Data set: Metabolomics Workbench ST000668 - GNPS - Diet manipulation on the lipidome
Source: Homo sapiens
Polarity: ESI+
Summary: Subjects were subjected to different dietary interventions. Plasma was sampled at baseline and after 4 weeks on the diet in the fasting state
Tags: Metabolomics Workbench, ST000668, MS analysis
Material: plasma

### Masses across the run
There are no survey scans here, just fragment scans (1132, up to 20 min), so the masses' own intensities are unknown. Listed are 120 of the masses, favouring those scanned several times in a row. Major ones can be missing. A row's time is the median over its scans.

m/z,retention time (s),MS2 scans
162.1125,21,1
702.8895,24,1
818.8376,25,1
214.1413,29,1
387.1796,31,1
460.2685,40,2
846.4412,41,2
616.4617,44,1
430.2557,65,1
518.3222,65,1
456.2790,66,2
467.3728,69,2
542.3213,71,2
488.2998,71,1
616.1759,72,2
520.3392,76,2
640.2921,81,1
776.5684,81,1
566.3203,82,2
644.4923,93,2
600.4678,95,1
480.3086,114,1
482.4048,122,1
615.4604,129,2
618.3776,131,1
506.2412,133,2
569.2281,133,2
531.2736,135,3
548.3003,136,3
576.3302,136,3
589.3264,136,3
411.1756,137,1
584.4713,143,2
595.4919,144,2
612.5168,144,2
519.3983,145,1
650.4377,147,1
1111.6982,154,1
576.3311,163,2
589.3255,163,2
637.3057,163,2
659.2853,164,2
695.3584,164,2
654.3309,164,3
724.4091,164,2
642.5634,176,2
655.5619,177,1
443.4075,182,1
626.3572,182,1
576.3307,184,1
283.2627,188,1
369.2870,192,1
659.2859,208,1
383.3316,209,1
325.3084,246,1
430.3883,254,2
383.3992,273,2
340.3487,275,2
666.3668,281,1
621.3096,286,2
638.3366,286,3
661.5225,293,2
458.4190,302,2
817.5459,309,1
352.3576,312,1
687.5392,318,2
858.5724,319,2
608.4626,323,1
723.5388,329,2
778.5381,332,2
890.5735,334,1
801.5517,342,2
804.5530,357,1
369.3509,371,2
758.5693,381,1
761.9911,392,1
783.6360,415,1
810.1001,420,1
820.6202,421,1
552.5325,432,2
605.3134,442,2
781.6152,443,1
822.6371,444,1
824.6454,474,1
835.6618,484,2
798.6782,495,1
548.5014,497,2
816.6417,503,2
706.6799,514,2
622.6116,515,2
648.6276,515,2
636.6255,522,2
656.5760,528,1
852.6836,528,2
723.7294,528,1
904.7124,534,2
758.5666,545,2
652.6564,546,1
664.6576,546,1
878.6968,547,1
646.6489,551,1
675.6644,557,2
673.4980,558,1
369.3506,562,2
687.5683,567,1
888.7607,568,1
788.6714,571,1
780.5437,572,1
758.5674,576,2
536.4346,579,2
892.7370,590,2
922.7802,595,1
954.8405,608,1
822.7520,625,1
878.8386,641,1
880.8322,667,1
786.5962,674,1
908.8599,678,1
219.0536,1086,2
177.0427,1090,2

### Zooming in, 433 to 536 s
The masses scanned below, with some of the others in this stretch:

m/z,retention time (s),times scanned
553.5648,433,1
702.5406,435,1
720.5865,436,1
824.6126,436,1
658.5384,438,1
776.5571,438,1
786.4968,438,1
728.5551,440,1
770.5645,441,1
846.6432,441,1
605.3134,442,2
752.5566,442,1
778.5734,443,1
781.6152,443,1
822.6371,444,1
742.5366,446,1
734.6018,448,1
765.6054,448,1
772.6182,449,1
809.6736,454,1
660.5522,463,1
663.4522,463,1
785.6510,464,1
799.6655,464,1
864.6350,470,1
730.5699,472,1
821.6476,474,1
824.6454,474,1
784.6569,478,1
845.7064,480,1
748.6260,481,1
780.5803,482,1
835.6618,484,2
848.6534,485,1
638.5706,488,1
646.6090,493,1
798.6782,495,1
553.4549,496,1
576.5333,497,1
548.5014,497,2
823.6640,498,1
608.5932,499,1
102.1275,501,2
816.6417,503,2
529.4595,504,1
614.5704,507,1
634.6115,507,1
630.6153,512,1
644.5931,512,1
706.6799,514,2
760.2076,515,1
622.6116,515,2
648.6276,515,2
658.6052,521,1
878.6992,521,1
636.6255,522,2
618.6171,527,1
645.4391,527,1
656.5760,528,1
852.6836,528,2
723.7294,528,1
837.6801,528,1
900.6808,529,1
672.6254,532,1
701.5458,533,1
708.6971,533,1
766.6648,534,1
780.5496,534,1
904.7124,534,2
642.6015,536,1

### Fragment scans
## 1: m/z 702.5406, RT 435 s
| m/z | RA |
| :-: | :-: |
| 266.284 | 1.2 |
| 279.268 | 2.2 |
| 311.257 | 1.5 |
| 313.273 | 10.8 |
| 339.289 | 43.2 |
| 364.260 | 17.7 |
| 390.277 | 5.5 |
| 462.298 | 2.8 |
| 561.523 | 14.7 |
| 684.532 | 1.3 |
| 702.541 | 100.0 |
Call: Likely formula C39H76NO7P ([M+H]+, ion C39H77NO7P+). Class: Glycerophospholipids.
Assigned peaks: 279.268 C19H35O+; 313.273 C19H37O3+; 339.289 C21H39O3+; 390.277 C20H41NO4P+; 462.298 C23H45NO6P+; 561.523 C37H69O3+; 702.541 C39H77NO7P+ (precursor)

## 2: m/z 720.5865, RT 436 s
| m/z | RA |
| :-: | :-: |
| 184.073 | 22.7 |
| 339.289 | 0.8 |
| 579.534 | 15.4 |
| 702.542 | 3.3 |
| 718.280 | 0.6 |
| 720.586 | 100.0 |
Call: Lipid: PC O-32:0 (C40H82NO7P, [M+H]+).
Assigned peaks: 184.073 C5H15NO4P+; 579.534 C37H71O4+; 720.586 C40H83NO7P+ (precursor)

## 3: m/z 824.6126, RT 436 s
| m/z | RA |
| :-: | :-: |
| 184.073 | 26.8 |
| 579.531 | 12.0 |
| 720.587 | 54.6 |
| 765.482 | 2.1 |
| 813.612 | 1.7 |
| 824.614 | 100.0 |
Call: Likely formula C47H86NO8P ([M+H]+, ion C47H87NO8P+). Class: Glycerophospholipids.
Assigned peaks: 184.073 C5H15NO4P+; 579.531 C37H71O4+; 824.614 C47H87NO8P+ (precursor)

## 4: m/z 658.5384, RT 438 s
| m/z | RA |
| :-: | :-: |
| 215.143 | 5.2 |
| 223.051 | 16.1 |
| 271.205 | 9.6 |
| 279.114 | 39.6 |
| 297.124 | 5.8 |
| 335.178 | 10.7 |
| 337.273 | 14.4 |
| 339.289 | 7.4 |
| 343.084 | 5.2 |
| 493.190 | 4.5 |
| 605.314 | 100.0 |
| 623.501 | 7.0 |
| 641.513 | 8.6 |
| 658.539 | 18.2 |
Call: Composition C41H72NO5+; not identified further. A better scan would help confirm this. Much of the strong signal is not assigned to this ion.

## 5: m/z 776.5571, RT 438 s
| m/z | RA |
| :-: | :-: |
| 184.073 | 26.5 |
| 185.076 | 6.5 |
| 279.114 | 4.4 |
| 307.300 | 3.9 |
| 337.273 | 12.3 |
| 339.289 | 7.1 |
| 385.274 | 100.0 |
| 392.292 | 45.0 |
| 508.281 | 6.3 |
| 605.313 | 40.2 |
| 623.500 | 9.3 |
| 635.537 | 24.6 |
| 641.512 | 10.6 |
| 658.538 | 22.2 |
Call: Composition C45H79NO7P+; not identified further. Class: Glycerophospholipids.
Assigned peaks: 184.073 C5H15NO4P+; 279.114 C15H20O3P+; 337.273 C21H37O3+; 339.289 C21H39O3+; 508.281 C27H43NO6P+

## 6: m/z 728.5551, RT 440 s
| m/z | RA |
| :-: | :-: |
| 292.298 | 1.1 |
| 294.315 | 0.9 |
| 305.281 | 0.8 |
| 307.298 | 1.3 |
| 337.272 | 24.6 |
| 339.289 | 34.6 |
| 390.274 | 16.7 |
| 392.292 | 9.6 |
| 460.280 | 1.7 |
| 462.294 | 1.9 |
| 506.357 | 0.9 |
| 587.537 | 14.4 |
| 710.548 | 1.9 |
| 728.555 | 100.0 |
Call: Likely formula C41H78NO7P ([M+H]+, ion C41H79NO7P+). Class: Glycerophospholipids.
Assigned peaks: 337.272 C21H37O3+; 339.289 C21H39O3+; 390.274 C20H41NO4P+; 460.280 C23H43NO6P+; 587.537 C39H71O3+; 710.548 C41H77NO6P+ (H2O lost); 728.555 C41H79NO7P+ (precursor)

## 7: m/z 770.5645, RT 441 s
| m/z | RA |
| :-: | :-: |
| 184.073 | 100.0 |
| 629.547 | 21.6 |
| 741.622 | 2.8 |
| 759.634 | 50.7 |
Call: Composition C43H81NO8P+; not identified further. Class: Glycerophospholipids.
Assigned peaks: 184.073 C5H15NO4P+; 629.547 C41H73O4+

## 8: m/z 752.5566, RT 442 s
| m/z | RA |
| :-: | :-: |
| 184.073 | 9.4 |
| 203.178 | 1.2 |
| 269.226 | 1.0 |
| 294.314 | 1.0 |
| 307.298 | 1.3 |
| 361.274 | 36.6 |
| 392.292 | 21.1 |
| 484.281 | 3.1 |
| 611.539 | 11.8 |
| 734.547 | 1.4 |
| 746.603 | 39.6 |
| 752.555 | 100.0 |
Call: Composition C43H79NO7P+; not identified further. Class: Glycerophospholipids.
Assigned peaks: 184.073 C5H15NO4P+; 361.274 C23H37O3+; 484.281 C25H43NO6P+; 611.539 C41H71O3+; 752.555 C43H79NO7P+ (precursor)

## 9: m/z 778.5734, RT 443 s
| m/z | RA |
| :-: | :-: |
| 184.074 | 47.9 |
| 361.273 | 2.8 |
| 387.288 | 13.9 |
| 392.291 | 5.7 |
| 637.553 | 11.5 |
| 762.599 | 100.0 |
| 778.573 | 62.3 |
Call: Best ion formula, uncertain: C45H81NO7P+. A better scan would help confirm this.

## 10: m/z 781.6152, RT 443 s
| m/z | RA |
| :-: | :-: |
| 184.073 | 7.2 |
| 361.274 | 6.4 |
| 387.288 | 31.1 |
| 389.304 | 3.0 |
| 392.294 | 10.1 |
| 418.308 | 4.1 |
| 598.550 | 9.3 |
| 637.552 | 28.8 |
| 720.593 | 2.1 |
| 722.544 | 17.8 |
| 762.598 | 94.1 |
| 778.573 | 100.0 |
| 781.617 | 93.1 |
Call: Best ion formula, uncertain: C45H86N2O6P+. A better scan would help confirm this.
Assigned peaks: 184.073 C5H15NO4P+; 387.288 C25H39O3+; 722.544 C42H77NO6P+ (C3H9N lost); 762.598 C45H83N2O5P+•; 781.617 C45H86N2O6P+ (precursor)

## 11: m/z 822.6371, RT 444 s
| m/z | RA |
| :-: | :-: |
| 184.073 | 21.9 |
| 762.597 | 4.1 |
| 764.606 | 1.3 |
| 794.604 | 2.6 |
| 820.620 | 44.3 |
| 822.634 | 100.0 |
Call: Best ion formula, uncertain: C48H89NO7P+.

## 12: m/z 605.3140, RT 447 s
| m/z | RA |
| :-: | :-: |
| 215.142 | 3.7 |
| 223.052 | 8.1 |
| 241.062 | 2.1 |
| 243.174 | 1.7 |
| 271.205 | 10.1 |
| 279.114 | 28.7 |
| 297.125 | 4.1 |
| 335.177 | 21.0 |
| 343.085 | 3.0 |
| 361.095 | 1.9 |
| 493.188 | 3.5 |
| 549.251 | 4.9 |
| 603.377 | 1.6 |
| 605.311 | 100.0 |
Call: Tentative: Bis (2,4-di-tert-butylphenyl) pentaerythritol diphosphite (C33H50O6P2, [M+H]+), CC(C)(C)c1ccc(OP2OCC3(CO2)COP(Oc2ccc(C(C)(C)C)cc2C(C)(C)C)OC3)c(C(C)(C)C)c1, or a close isomer.
Assigned peaks: 215.142 C15H19O+; 223.052 C11H12O3P+; 243.174 C17H23O+; 271.205 C19H27O+; 279.114 C15H20O3P+; 605.311 C33H51O6P2+ (precursor)

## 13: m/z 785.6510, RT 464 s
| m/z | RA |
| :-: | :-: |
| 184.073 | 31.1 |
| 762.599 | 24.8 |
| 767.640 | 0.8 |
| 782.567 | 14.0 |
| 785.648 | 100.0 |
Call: Likely formula C45H89N2O6P ([M+H]+, ion C45H90N2O6P+).

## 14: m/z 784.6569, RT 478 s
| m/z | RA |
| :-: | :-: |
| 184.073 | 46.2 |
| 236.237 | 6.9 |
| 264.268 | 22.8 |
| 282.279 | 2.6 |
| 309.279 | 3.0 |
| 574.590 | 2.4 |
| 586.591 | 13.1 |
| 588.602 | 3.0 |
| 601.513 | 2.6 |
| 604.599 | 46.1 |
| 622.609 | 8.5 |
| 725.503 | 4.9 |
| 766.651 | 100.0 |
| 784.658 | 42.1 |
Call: Precursor loses H2O to 766.651, C6H12O6 to 604.599. Formula: undetermined. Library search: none.

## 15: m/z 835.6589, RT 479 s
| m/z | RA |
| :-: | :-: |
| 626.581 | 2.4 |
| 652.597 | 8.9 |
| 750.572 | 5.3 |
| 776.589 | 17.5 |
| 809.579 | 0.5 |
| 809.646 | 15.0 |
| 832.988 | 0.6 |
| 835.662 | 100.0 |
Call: Likely formula C47H93N2O6P ([M+Na]+, ion C47H93N2NaO6P+). Class: Sphingolipids.
Assigned peaks: 626.581 C40H77NNaO2+; 750.572 C42H82NNaO6P+ (C5H11N lost); 776.589 C44H84NNaO6P+ (C3H9N lost); 809.646 C45H91N2NaO6P+ (C2H2 lost); 835.662 C47H93N2NaO6P+ (precursor)

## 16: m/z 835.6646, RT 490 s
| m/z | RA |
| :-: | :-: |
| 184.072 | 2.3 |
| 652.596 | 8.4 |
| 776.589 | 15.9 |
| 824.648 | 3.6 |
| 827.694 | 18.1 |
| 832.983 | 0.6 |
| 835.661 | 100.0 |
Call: Composition C47H93N2NaO6P+; not identified further. Class: Sphingolipids.
Assigned peaks: 776.589 C44H84NNaO6P+ (C3H9N lost); 835.661 C47H93N2NaO6P+ (precursor)

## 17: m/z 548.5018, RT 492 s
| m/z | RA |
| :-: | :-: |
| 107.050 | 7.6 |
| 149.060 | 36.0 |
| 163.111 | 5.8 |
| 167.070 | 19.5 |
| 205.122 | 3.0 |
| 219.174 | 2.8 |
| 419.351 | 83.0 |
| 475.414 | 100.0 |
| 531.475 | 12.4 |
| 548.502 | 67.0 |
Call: Composition C35H66NO3+; not identified further. Class: Fatty Acyls.
Assigned peaks: 107.050 C7H7O+; 149.060 C9H9O2+; 163.111 C11H15O+; 167.070 C9H11O3+; 419.351 C27H47O3+; 475.414 C31H55O3+ (C4H11N lost); 531.475 C35H63O3+ (NH3 lost); 548.502 C35H66NO3+ (precursor)

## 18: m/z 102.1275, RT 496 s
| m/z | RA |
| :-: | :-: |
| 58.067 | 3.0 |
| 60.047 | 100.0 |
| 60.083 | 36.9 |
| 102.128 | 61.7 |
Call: Best ion formula, uncertain: C6H16N+. Much of the strong signal is not assigned to this ion.

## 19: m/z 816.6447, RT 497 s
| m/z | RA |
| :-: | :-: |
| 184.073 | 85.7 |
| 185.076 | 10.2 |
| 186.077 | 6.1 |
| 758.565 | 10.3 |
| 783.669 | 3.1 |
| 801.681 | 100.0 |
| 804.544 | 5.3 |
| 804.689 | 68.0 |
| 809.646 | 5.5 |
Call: Fragments are those of a phosphatidylcholine. Mass fits PC 38:1, C46H90NO8P, as [M+H]+.
Assigned peaks: 184.073 C5H15NO4P+; 758.565 C42H81NO8P+ (C4H10 lost)

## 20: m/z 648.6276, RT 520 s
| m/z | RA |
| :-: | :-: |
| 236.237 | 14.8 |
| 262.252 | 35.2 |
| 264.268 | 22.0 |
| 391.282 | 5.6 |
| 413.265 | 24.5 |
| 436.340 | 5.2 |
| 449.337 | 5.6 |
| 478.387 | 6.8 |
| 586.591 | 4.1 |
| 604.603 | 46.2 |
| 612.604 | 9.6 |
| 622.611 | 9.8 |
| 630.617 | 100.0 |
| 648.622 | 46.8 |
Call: Composition C42H82NO3+; not identified further. Class: Sphingolipids.
Assigned peaks: 236.237 C16H30N+; 262.252 C18H32N+; 264.268 C18H34N+; 586.591 C40H76NO+ (C2H6O2 lost); 604.603 C40H78NO2+ (C2H4O lost); 612.604 C42H78NO+ (2 H2O lost); 622.611 C40H80NO3+ (C2H2 lost); 630.617 C42H80NO2+ (H2O lost); 648.622 C42H82NO3+ (precursor)

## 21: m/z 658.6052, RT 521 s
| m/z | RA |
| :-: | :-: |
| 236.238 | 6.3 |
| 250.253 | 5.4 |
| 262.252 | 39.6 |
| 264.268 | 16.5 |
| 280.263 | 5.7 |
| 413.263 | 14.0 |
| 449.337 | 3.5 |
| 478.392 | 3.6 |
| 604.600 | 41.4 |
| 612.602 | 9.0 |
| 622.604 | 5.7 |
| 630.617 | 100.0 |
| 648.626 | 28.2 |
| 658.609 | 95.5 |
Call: Tentatively the lipid Cer 41:1;O2 (C41H81NO3, [M+Na]+).
Assigned peaks: 236.238 C16H30N+; 250.253 C17H32N+; 264.268 C18H34N+; 612.602 C40H79NNaO+ (CH2O2 lost); 630.617 C40H81NNaO2+ (CO lost); 658.609 C41H81NNaO3+ (precursor)

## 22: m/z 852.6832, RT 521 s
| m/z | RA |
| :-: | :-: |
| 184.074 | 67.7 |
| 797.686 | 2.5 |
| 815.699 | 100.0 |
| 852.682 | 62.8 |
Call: Best ion formula, uncertain: C50H95NO7P+.

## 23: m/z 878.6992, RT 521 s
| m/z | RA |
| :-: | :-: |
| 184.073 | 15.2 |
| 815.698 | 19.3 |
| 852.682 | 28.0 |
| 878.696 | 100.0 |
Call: Likely formula C52H96NO7P ([M+H]+, ion C52H97NO7P+). Class: Glycerophospholipids.
Assigned peaks: 184.073 C5H15NO4P+; 852.682 C50H95NO7P+ (C2H2 lost); 878.696 C52H97NO7P+ (precursor)

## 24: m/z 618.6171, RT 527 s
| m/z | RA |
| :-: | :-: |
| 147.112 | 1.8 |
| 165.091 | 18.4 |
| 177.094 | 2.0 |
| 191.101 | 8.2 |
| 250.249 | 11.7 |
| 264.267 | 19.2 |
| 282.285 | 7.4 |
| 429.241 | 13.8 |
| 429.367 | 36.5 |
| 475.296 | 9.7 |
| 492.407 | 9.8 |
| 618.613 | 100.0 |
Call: Best ion formula, uncertain: C41H80NO2+. A better scan would help confirm this.

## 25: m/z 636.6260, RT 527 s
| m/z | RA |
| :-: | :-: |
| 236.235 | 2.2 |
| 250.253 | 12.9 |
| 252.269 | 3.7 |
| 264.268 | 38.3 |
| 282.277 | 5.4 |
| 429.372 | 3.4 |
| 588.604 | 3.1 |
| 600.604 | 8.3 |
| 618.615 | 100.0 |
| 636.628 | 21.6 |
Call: Elutes with scan 21, and the two masses fit one molecule, C41H81NO3, as [M+Na]+ there and [M+H]+ here. Level 3: Cer 41:1;O2 | C41H81NO3 | [M+H]+.
Assigned peaks: 250.253 C17H32N+; 264.268 C18H34N+; 282.277 C18H36NO+; 600.604 C41H78NO+ (2 H2O lost); 618.615 C41H80NO2+ (H2O lost); 636.628 C41H82NO3+ (precursor)

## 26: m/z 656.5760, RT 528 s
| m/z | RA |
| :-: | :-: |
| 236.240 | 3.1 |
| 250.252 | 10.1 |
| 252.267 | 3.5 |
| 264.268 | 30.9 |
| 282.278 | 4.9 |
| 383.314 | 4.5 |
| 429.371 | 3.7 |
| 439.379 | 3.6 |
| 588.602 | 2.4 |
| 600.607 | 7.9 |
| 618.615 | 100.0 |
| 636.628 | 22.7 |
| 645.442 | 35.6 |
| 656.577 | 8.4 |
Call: Best ion formula, uncertain: C39H78NO6+. A better scan would help confirm this. Much of the strong signal is not assigned to this ion.

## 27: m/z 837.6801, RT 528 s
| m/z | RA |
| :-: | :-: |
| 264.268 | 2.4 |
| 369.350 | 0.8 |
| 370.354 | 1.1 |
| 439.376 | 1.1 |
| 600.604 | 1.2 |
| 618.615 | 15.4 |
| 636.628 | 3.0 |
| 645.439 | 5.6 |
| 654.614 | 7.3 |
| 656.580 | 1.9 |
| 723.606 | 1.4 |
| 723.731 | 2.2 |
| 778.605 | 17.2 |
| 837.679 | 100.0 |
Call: Best ion formula, uncertain: C47H95N2NaO6P+.
Assigned peaks: 636.628 C41H82NO3+; 723.731 C46H95N2O3+; 778.605 C44H86NNaO6P+ (C3H9N lost); 837.679 C47H95N2NaO6P+ (precursor)

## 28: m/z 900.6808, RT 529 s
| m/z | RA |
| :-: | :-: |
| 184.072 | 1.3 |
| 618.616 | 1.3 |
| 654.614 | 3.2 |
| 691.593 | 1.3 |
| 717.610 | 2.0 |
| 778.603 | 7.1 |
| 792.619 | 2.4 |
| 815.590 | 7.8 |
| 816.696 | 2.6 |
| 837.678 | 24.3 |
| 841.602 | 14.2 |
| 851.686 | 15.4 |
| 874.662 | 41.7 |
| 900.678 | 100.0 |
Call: Tentatively the lipid PC O-44:5 (C52H96NO7P, [M+Na]+). This ion alone may not settle the call.
Assigned peaks: 815.590 C47H85NaO7P+ (C5H11N lost); 837.678 C50H94O7P+ (C2H2NNa lost); 841.602 C49H87NaO7P+ (C3H9N lost); 851.686 C51H96O7P+ (CNNa lost); 900.678 C52H96NNaO7P+ (precursor)

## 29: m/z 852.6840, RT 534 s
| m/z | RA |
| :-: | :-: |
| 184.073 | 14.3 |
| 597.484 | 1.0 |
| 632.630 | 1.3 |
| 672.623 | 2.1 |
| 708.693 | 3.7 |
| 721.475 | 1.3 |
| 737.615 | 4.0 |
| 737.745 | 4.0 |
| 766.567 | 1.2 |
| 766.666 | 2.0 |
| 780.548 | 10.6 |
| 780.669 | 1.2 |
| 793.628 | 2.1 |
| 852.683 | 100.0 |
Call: Level 3: PC O-42:4 | C50H94NO7P | [M+H]+.
Assigned peaks: 184.073 C5H15NO4P+; 597.484 C32H70O7P+; 793.628 C47H88NO6P+•; 852.683 C50H95NO7P+ (precursor)

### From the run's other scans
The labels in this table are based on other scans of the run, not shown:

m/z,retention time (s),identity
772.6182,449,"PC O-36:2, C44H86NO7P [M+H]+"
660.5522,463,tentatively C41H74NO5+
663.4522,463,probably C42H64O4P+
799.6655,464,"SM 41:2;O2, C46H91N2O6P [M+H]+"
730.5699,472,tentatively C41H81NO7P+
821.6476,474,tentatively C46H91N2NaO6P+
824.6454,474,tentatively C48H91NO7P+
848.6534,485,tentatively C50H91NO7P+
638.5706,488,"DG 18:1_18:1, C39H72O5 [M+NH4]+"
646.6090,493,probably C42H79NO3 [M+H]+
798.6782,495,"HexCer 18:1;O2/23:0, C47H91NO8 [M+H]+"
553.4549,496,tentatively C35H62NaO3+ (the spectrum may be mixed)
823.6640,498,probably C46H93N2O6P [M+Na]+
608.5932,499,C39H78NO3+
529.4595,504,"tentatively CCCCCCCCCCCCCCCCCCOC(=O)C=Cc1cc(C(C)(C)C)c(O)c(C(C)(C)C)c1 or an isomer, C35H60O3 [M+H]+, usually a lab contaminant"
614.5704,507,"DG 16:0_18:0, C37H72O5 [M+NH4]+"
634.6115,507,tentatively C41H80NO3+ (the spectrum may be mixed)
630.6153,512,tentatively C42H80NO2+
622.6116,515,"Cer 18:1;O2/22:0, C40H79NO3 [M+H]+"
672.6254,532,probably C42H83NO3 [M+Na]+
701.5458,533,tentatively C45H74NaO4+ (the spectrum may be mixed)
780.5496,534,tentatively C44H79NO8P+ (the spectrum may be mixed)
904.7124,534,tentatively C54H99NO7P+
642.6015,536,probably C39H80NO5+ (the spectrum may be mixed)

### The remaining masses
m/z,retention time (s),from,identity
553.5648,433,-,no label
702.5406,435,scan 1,probably C39H76NO7P [M+H]+
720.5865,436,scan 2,"PC O-32:0, C40H82NO7P [M+H]+"
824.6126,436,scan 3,probably C47H86NO8P [M+H]+
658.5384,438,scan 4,probably C41H72NO5+ (the spectrum may be mixed)
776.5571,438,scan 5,C45H79NO7P+
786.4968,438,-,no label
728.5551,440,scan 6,probably C41H78NO7P [M+H]+
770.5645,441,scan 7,C43H81NO8P+
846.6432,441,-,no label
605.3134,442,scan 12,"tentatively Bis (2,4-di-tert-butylphenyl) pentaerythritol diphosphite or an isomer, C33H50O6P2 [M+H]+, usually a lab contaminant"
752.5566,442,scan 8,C43H79NO7P+
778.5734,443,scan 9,tentatively C45H81NO7P+
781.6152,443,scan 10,tentatively C45H86N2O6P+
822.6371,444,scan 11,tentatively C48H89NO7P+
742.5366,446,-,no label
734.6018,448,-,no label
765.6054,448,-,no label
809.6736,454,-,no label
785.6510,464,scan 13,probably C45H89N2O6P [M+H]+
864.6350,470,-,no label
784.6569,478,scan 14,no label
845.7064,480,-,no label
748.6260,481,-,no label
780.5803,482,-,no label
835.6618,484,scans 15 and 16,probably C47H93N2O6P [M+Na]+
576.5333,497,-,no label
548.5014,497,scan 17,C35H66NO3+
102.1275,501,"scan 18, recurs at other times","tentatively C6H16N+ (the spectrum may be mixed) (perhaps background, or a peak's tail)"
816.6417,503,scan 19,"PC 38:1, C46H90NO8P [M+H]+"
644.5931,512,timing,probably [M+Na]+ of the molecule that gives 622.6116 (Cer 18:1;O2/22:0)
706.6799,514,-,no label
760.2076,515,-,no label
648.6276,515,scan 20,C42H82NO3+
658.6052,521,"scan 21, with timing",probably [M+Na]+ of the molecule that gives 636.6255 (Cer 41:1;O2)
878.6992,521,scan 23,probably C52H96NO7P [M+H]+
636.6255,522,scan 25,"Cer 41:1;O2, C41H81NO3 [M+H]+"
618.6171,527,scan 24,tentatively C41H80NO2+
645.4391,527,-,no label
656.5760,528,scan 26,tentatively C39H78NO6+ (the spectrum may be mixed)
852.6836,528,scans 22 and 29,"PC O-42:4, C50H94NO7P [M+H]+"
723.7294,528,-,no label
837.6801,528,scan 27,tentatively C47H95N2NaO6P+
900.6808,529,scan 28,"tentatively PC O-44:5, C52H96NO7P [M+Na]+"
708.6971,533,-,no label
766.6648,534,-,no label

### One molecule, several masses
- At 515 s, 2 masses probably come from one molecule, Cer 18:1;O2/22:0 (C40H79NO3): 622.6116 [M+H]+ and 644.5931 [M+Na]+.
- At 522 s, 2 masses probably come from one molecule, Cer 41:1;O2 (C41H81NO3): 636.6255 [M+H]+ and 658.6052 [M+Na]+.